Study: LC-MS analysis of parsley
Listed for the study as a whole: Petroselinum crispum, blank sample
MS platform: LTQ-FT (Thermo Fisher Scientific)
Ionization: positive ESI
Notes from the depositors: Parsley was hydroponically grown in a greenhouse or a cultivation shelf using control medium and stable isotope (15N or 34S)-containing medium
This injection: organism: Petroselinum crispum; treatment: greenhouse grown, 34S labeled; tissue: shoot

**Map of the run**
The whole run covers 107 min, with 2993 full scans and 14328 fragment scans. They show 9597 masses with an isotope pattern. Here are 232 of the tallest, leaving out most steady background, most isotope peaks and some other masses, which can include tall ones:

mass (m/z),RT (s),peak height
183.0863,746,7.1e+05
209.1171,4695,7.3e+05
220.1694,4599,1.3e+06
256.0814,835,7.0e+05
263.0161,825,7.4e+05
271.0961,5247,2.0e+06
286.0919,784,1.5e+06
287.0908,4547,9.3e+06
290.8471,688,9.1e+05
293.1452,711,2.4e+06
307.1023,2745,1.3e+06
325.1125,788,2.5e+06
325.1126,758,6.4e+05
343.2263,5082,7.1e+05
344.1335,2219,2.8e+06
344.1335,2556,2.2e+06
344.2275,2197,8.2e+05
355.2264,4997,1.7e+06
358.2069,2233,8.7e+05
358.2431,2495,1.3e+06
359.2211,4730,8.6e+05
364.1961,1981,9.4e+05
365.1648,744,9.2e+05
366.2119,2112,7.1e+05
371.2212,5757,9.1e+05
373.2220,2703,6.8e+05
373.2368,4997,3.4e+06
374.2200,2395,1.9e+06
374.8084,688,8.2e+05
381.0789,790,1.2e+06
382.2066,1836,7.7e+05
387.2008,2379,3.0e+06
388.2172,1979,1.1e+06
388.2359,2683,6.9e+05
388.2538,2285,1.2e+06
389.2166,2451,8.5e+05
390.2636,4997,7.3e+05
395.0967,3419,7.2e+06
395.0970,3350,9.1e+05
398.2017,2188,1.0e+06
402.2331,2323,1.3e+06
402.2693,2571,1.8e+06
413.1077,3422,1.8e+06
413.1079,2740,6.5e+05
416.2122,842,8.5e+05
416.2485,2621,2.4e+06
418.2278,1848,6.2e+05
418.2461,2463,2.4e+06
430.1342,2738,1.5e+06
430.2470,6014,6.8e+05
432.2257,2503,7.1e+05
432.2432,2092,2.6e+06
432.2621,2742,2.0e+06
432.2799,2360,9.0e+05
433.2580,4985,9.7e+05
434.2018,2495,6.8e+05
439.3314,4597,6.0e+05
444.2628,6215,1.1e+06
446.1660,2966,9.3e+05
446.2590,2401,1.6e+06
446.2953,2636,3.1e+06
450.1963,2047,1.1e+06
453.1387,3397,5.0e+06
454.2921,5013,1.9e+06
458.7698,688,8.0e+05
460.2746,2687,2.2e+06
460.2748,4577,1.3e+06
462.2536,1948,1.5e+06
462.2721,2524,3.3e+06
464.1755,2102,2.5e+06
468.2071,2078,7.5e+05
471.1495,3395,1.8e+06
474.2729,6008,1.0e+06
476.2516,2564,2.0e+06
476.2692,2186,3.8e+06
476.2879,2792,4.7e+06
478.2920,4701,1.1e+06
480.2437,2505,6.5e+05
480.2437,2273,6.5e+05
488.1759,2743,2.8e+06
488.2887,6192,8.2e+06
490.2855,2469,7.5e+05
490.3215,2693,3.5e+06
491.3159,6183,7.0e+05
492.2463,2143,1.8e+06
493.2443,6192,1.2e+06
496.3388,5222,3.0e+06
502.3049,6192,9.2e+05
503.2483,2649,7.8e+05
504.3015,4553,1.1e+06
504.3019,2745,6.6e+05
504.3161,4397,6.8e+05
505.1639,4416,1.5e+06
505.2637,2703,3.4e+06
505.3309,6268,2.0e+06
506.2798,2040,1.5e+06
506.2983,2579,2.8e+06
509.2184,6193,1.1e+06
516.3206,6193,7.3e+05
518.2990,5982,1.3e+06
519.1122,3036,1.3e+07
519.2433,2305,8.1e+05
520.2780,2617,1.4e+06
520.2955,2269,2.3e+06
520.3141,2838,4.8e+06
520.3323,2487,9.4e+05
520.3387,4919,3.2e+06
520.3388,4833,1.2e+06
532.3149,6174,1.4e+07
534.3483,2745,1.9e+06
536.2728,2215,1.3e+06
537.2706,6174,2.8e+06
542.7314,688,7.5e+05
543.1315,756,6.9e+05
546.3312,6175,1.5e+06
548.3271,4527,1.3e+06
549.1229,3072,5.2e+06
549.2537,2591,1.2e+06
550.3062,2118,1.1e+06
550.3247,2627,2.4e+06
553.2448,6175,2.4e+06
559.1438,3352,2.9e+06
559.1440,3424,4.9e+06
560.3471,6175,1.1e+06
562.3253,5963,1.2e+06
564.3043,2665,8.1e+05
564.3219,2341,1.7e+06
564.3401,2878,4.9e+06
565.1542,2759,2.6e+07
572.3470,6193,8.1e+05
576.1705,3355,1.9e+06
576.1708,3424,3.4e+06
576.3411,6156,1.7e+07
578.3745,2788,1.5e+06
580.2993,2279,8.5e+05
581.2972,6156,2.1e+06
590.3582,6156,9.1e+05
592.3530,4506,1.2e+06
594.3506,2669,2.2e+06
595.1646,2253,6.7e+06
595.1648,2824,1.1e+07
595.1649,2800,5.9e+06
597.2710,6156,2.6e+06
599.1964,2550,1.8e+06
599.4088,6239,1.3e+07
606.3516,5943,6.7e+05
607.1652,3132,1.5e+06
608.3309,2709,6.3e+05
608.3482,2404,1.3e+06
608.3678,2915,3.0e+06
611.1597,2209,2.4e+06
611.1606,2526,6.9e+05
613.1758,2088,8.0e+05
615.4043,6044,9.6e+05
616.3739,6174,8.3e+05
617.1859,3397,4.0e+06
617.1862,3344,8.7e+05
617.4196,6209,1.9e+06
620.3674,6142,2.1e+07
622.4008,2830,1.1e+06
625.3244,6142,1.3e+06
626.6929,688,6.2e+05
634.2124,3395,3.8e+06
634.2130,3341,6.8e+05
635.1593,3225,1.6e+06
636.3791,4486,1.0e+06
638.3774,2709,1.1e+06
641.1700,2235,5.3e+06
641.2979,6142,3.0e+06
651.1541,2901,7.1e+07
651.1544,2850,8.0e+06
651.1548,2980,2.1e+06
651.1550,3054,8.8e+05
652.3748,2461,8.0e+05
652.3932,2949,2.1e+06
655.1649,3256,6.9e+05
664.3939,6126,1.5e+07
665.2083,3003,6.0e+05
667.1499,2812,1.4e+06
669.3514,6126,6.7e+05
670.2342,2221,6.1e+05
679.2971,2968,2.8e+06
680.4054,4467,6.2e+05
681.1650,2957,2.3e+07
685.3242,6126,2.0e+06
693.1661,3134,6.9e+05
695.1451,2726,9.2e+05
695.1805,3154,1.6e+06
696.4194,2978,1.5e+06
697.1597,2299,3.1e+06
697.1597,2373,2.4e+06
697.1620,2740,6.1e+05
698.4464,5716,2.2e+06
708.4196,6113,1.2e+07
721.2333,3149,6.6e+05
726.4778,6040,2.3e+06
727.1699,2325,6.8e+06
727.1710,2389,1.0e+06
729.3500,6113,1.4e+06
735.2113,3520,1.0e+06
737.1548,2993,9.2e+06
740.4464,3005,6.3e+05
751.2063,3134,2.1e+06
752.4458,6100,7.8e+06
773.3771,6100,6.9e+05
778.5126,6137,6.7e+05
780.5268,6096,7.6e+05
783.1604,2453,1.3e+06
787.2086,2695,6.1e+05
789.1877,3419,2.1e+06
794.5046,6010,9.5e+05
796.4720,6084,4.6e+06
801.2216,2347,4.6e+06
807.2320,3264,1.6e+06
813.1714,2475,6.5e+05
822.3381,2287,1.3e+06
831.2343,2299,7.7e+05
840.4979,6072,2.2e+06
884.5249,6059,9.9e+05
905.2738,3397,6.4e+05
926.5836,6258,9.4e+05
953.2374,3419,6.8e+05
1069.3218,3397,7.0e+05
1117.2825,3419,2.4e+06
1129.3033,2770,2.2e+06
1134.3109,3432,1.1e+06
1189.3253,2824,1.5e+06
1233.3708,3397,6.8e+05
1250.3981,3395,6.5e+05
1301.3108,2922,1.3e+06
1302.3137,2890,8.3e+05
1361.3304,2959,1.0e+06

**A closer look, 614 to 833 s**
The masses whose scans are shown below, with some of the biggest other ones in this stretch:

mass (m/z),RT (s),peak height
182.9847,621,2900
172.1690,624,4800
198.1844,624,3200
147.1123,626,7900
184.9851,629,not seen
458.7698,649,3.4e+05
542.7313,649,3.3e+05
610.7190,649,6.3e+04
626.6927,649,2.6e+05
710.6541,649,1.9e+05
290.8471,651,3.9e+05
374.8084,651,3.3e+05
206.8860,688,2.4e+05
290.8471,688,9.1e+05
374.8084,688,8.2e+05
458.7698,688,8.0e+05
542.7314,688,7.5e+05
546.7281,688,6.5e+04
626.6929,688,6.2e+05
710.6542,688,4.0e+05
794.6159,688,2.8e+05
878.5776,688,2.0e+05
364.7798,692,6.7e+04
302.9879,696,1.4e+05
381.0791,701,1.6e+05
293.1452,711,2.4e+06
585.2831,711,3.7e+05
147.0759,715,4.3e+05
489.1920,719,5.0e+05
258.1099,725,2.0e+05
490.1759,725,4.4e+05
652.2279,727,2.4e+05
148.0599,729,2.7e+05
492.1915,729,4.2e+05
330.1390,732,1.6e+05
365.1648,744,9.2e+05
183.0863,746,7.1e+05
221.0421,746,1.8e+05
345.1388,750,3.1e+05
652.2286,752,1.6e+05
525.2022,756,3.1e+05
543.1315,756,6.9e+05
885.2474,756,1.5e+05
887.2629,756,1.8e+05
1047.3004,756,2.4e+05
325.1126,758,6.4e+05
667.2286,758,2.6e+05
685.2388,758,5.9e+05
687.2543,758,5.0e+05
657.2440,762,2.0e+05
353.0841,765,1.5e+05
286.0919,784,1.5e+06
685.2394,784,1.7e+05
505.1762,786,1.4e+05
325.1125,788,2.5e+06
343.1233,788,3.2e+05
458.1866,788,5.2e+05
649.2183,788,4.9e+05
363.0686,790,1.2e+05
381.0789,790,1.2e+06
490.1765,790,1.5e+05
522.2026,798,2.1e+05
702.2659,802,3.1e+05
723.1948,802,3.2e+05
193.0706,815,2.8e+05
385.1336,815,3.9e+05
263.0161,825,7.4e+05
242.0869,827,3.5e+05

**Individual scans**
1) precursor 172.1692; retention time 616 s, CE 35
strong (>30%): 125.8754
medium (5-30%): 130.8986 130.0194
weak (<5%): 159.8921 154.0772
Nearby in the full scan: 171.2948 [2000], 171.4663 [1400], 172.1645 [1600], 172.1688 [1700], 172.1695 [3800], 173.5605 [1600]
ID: Ion formula probably C10H22NO+. Much of the strong signal is not assigned to this ion. The spectrum may be mixed.

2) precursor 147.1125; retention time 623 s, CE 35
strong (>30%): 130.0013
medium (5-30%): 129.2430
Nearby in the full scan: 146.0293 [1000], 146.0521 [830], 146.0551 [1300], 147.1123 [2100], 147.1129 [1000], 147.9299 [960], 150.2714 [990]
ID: Ion formula probably C6H15N2O2+. This scan alone may not settle the call. Much of the strong signal is not assigned to this ion.

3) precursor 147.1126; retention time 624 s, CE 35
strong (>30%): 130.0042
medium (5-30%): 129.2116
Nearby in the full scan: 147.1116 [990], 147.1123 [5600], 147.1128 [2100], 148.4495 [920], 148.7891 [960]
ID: Ion formula probably C6H15N2O2+. This scan alone may not settle the call. Much of the strong signal is not assigned to this ion.

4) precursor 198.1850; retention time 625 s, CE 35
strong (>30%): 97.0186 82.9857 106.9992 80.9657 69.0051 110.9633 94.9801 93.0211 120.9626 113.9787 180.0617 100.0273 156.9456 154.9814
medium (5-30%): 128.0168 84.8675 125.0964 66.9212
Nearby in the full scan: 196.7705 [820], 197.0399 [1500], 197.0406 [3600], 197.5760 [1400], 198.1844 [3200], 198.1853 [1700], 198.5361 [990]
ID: Ion formula probably C12H24NO+. This scan alone may not settle the call. Much of the strong signal is not assigned to this ion. The spectrum may be mixed.

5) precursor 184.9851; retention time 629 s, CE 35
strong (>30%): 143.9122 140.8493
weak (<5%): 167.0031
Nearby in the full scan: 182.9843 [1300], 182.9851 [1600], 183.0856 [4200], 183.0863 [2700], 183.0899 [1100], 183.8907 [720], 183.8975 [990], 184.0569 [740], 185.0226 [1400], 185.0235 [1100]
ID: Likely inorganic or metal-containing ion. Confidence 0.65.

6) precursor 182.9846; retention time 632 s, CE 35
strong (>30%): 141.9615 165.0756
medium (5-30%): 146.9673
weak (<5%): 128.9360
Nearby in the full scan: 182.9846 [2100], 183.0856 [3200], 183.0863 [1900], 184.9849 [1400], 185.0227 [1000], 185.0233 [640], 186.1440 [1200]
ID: Likely inorganic or metal-containing ion. Confidence 0.65. The spectrum may be mixed.

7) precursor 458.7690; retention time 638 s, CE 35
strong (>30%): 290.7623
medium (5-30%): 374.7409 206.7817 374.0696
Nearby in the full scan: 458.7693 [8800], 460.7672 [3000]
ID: Likely inorganic or metal-containing ion. Confidence 0.65.

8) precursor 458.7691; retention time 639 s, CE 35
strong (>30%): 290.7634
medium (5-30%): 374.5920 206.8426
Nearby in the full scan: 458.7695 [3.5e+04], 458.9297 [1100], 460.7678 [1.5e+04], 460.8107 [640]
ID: Likely inorganic or metal-containing ion. This scan alone may not settle the call. Confidence 0.78.

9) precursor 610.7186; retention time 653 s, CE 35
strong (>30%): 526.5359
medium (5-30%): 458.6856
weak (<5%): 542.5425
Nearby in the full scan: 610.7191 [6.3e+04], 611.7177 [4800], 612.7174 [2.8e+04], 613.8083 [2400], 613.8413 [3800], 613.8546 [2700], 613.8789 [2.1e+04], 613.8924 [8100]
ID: Likely inorganic or metal-containing ion. Confidence 0.65.

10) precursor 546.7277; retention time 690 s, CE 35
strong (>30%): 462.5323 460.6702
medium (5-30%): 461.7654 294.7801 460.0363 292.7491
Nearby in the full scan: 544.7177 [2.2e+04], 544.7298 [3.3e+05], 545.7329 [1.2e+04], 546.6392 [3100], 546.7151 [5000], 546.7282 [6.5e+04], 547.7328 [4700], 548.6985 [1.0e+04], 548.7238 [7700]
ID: Likely inorganic or metal-containing ion. Confidence 0.65.

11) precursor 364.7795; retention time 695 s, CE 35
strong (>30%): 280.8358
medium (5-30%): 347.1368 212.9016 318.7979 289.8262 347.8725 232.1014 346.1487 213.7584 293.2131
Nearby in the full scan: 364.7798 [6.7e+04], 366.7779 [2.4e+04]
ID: Likely inorganic or metal-containing ion. Confidence 0.65.

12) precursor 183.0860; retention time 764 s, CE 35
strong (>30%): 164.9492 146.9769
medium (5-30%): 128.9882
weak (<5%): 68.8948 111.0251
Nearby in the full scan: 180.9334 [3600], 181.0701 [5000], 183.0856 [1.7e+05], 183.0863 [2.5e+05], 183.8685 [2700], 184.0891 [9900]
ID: Ion formula probably C6H15O6+. Much of the strong signal is not assigned to this ion.

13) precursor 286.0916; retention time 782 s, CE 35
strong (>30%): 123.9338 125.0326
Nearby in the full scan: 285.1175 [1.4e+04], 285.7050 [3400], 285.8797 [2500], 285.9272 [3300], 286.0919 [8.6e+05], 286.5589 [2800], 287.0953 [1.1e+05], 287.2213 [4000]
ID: Composition C12H16NO7+; not identified further. This scan alone may not settle the call. Much of the strong signal is not assigned to this ion.

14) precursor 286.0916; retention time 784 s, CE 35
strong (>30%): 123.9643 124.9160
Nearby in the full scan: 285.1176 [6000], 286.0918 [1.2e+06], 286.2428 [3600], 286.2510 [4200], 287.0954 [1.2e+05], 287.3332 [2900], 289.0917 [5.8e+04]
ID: Composition C12H16NO7+; not identified further. This scan alone may not settle the call. Confidence 0.98.

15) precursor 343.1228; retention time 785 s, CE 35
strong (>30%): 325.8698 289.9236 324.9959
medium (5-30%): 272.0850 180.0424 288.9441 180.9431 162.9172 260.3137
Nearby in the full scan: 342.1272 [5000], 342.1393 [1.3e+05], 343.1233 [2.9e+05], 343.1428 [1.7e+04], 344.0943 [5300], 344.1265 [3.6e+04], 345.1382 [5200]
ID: Ion formula probably C12H23O11+. This scan alone may not settle the call. Much of the strong signal is not assigned to this ion.

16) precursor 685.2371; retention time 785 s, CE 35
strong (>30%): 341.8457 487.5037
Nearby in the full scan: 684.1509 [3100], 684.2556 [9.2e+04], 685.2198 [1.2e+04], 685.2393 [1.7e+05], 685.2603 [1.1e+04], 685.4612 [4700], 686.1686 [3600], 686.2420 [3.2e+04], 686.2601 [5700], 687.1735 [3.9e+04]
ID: Ion formula probably C24H45O22+. This ion alone may not settle the call. Much of the strong signal is not assigned to this ion.

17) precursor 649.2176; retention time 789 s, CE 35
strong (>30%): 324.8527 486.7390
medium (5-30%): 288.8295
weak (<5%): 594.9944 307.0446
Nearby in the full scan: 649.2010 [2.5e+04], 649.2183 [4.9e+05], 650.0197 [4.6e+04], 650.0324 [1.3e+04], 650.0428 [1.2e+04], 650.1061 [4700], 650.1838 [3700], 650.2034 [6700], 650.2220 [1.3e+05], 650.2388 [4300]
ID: Ion formula probably C24H41O20+. This scan alone may not settle the call. Much of the strong signal is not assigned to this ion.

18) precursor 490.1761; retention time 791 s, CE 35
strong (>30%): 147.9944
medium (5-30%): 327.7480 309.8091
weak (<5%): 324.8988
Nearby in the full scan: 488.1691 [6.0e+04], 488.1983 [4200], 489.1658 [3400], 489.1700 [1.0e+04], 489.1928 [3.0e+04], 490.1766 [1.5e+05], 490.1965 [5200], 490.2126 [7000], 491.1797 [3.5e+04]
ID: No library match. Candidate ion formulas, none certain: C21H34NO8P2+ 0.17; C20H33N3O7PS+ 0.16.

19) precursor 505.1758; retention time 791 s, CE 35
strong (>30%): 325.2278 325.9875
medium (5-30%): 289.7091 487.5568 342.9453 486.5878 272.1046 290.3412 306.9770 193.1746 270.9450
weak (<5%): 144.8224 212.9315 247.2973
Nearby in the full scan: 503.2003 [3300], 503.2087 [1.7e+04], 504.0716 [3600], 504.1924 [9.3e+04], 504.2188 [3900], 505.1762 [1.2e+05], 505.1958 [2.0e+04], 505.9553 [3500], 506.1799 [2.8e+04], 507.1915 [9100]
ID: Ion formula probably C18H33O16+. This ion alone may not settle the call. Much of the strong signal is not assigned to this ion.

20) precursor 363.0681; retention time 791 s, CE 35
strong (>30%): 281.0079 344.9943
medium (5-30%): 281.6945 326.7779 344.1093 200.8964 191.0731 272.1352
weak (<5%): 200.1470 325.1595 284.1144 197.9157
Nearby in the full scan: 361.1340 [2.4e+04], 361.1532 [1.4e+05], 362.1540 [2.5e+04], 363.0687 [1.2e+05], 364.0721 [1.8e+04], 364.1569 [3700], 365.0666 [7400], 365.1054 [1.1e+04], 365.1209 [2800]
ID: Ion formula probably C15H16NaO9+. This ion alone may not settle the call. Much of the strong signal is not assigned to this ion.

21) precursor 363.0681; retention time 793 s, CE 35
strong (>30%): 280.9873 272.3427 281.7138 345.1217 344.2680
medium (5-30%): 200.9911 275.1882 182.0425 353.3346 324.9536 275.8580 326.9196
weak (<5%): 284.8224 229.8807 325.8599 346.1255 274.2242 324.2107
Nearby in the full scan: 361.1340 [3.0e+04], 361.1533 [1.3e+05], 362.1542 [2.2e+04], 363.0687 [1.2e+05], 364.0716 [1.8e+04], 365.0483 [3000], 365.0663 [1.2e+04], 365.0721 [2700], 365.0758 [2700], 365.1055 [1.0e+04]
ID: Ion formula probably C15H16NaO9+. This ion alone may not settle the call. Much of the strong signal is not assigned to this ion.

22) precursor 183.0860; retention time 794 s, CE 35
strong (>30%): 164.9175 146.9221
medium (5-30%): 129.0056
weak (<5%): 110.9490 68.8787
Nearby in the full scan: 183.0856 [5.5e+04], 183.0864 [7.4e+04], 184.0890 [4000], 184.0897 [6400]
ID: Composition C6H15O6+; not identified further. This scan alone may not settle the call. Much of the strong signal is not assigned to this ion.

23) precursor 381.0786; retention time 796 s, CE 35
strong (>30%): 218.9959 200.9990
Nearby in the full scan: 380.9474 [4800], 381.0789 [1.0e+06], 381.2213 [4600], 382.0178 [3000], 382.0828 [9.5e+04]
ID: Ion formula probably C12H22KO11+. This ion alone may not settle the call. Much of the strong signal is not assigned to this ion.

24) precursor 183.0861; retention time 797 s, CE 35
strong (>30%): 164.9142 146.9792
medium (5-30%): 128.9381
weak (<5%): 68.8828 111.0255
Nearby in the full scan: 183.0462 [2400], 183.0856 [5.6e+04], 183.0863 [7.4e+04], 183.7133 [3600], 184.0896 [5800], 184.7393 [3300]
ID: Ion formula probably C6H15O6+. This scan alone may not settle the call. Much of the strong signal is not assigned to this ion. The spectrum may be mixed.

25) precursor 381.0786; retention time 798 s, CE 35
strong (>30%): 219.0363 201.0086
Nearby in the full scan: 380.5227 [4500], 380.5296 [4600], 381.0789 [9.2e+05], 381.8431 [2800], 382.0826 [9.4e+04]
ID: Ion formula probably C12H22KO11+. This ion alone may not settle the call.

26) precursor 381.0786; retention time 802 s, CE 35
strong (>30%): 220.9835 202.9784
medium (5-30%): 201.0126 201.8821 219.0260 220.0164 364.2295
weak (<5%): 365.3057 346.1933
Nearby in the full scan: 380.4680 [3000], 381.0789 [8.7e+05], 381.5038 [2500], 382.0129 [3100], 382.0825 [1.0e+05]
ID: Ion formula probably C12H22KO11+. This ion alone may not settle the call. Much of the strong signal is not assigned to this ion.

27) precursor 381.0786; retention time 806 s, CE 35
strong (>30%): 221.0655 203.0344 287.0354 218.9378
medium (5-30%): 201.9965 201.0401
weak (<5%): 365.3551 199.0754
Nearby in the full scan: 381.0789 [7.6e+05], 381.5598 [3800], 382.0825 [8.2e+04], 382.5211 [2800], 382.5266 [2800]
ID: Ion formula probably C12H22KO11+. This ion alone may not settle the call. Confidence 0.83.
Peak assignments:
221.0655 C8H13O7+
203.0344 C11H7O4+
201.0401 C8H9O6+

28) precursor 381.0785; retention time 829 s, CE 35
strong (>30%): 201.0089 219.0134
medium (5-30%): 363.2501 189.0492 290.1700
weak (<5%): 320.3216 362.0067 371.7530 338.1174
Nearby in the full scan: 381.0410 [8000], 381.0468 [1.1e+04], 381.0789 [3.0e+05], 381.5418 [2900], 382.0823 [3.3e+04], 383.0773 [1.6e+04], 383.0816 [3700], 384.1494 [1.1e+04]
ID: Ion formula probably C15H18NaO10+. This scan alone may not settle the call. Much of the strong signal is not assigned to this ion.

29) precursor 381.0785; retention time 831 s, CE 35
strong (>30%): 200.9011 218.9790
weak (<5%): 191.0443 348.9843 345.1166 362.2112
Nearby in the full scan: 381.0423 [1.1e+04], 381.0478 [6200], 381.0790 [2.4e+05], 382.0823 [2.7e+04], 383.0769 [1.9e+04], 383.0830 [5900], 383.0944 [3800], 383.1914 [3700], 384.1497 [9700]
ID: Likely inorganic or metal-containing ion. Confidence 0.65.

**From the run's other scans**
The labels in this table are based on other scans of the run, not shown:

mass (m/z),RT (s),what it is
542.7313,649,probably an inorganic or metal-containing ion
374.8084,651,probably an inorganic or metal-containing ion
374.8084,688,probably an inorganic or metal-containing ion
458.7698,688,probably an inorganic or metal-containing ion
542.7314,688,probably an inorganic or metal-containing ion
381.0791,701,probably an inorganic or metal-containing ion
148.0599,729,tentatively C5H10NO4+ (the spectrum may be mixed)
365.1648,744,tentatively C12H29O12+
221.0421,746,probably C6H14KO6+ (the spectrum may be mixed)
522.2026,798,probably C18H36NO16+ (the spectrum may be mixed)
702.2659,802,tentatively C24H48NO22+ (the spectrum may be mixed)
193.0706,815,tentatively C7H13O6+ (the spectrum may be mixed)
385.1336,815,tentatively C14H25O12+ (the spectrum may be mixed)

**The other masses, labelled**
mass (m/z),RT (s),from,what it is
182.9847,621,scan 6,probably an inorganic or metal-containing ion
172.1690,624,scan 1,tentatively C10H22NO+ (the spectrum may be mixed)
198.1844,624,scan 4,tentatively C12H24NO+ (the spectrum may be mixed)
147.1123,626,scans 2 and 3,tentatively C6H15N2O2+ (the spectrum may be mixed)
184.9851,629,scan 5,"probably an inorganic or metal-containing ion (not in the survey scan, so doubtful)"
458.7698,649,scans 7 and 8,probably an inorganic or metal-containing ion
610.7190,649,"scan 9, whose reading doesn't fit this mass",unlabelled
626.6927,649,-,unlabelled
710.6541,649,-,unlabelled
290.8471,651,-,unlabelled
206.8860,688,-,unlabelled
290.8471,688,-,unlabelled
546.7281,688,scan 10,probably an inorganic or metal-containing ion
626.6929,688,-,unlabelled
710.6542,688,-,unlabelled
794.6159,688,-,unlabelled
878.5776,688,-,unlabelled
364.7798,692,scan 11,probably an inorganic or metal-containing ion
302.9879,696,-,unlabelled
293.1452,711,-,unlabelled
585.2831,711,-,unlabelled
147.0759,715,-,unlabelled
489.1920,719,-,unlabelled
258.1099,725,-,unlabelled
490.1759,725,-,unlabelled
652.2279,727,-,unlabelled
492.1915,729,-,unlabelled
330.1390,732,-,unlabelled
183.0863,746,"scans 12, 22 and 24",tentatively C6H15O6+ (the spectrum may be mixed)
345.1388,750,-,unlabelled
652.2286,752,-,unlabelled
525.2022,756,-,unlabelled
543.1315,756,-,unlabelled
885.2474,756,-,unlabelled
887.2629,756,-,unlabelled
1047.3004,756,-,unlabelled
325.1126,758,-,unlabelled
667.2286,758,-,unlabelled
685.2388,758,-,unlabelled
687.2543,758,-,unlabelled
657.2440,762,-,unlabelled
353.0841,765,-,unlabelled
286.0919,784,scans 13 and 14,probably C12H16NO7+ (the spectrum may be mixed)
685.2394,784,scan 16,tentatively C24H45O22+ (the spectrum may be mixed)
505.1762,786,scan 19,tentatively C18H33O16+ (the spectrum may be mixed)
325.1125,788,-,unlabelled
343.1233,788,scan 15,tentatively C12H23O11+ (the spectrum may be mixed)
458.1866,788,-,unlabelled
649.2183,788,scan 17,tentatively C24H41O20+ (the spectrum may be mixed)
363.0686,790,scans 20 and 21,tentatively C15H16NaO9+ (the spectrum may be mixed)
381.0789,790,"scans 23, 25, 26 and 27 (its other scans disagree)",tentatively C12H22KO11+ (the spectrum may be mixed)
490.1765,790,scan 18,unlabelled
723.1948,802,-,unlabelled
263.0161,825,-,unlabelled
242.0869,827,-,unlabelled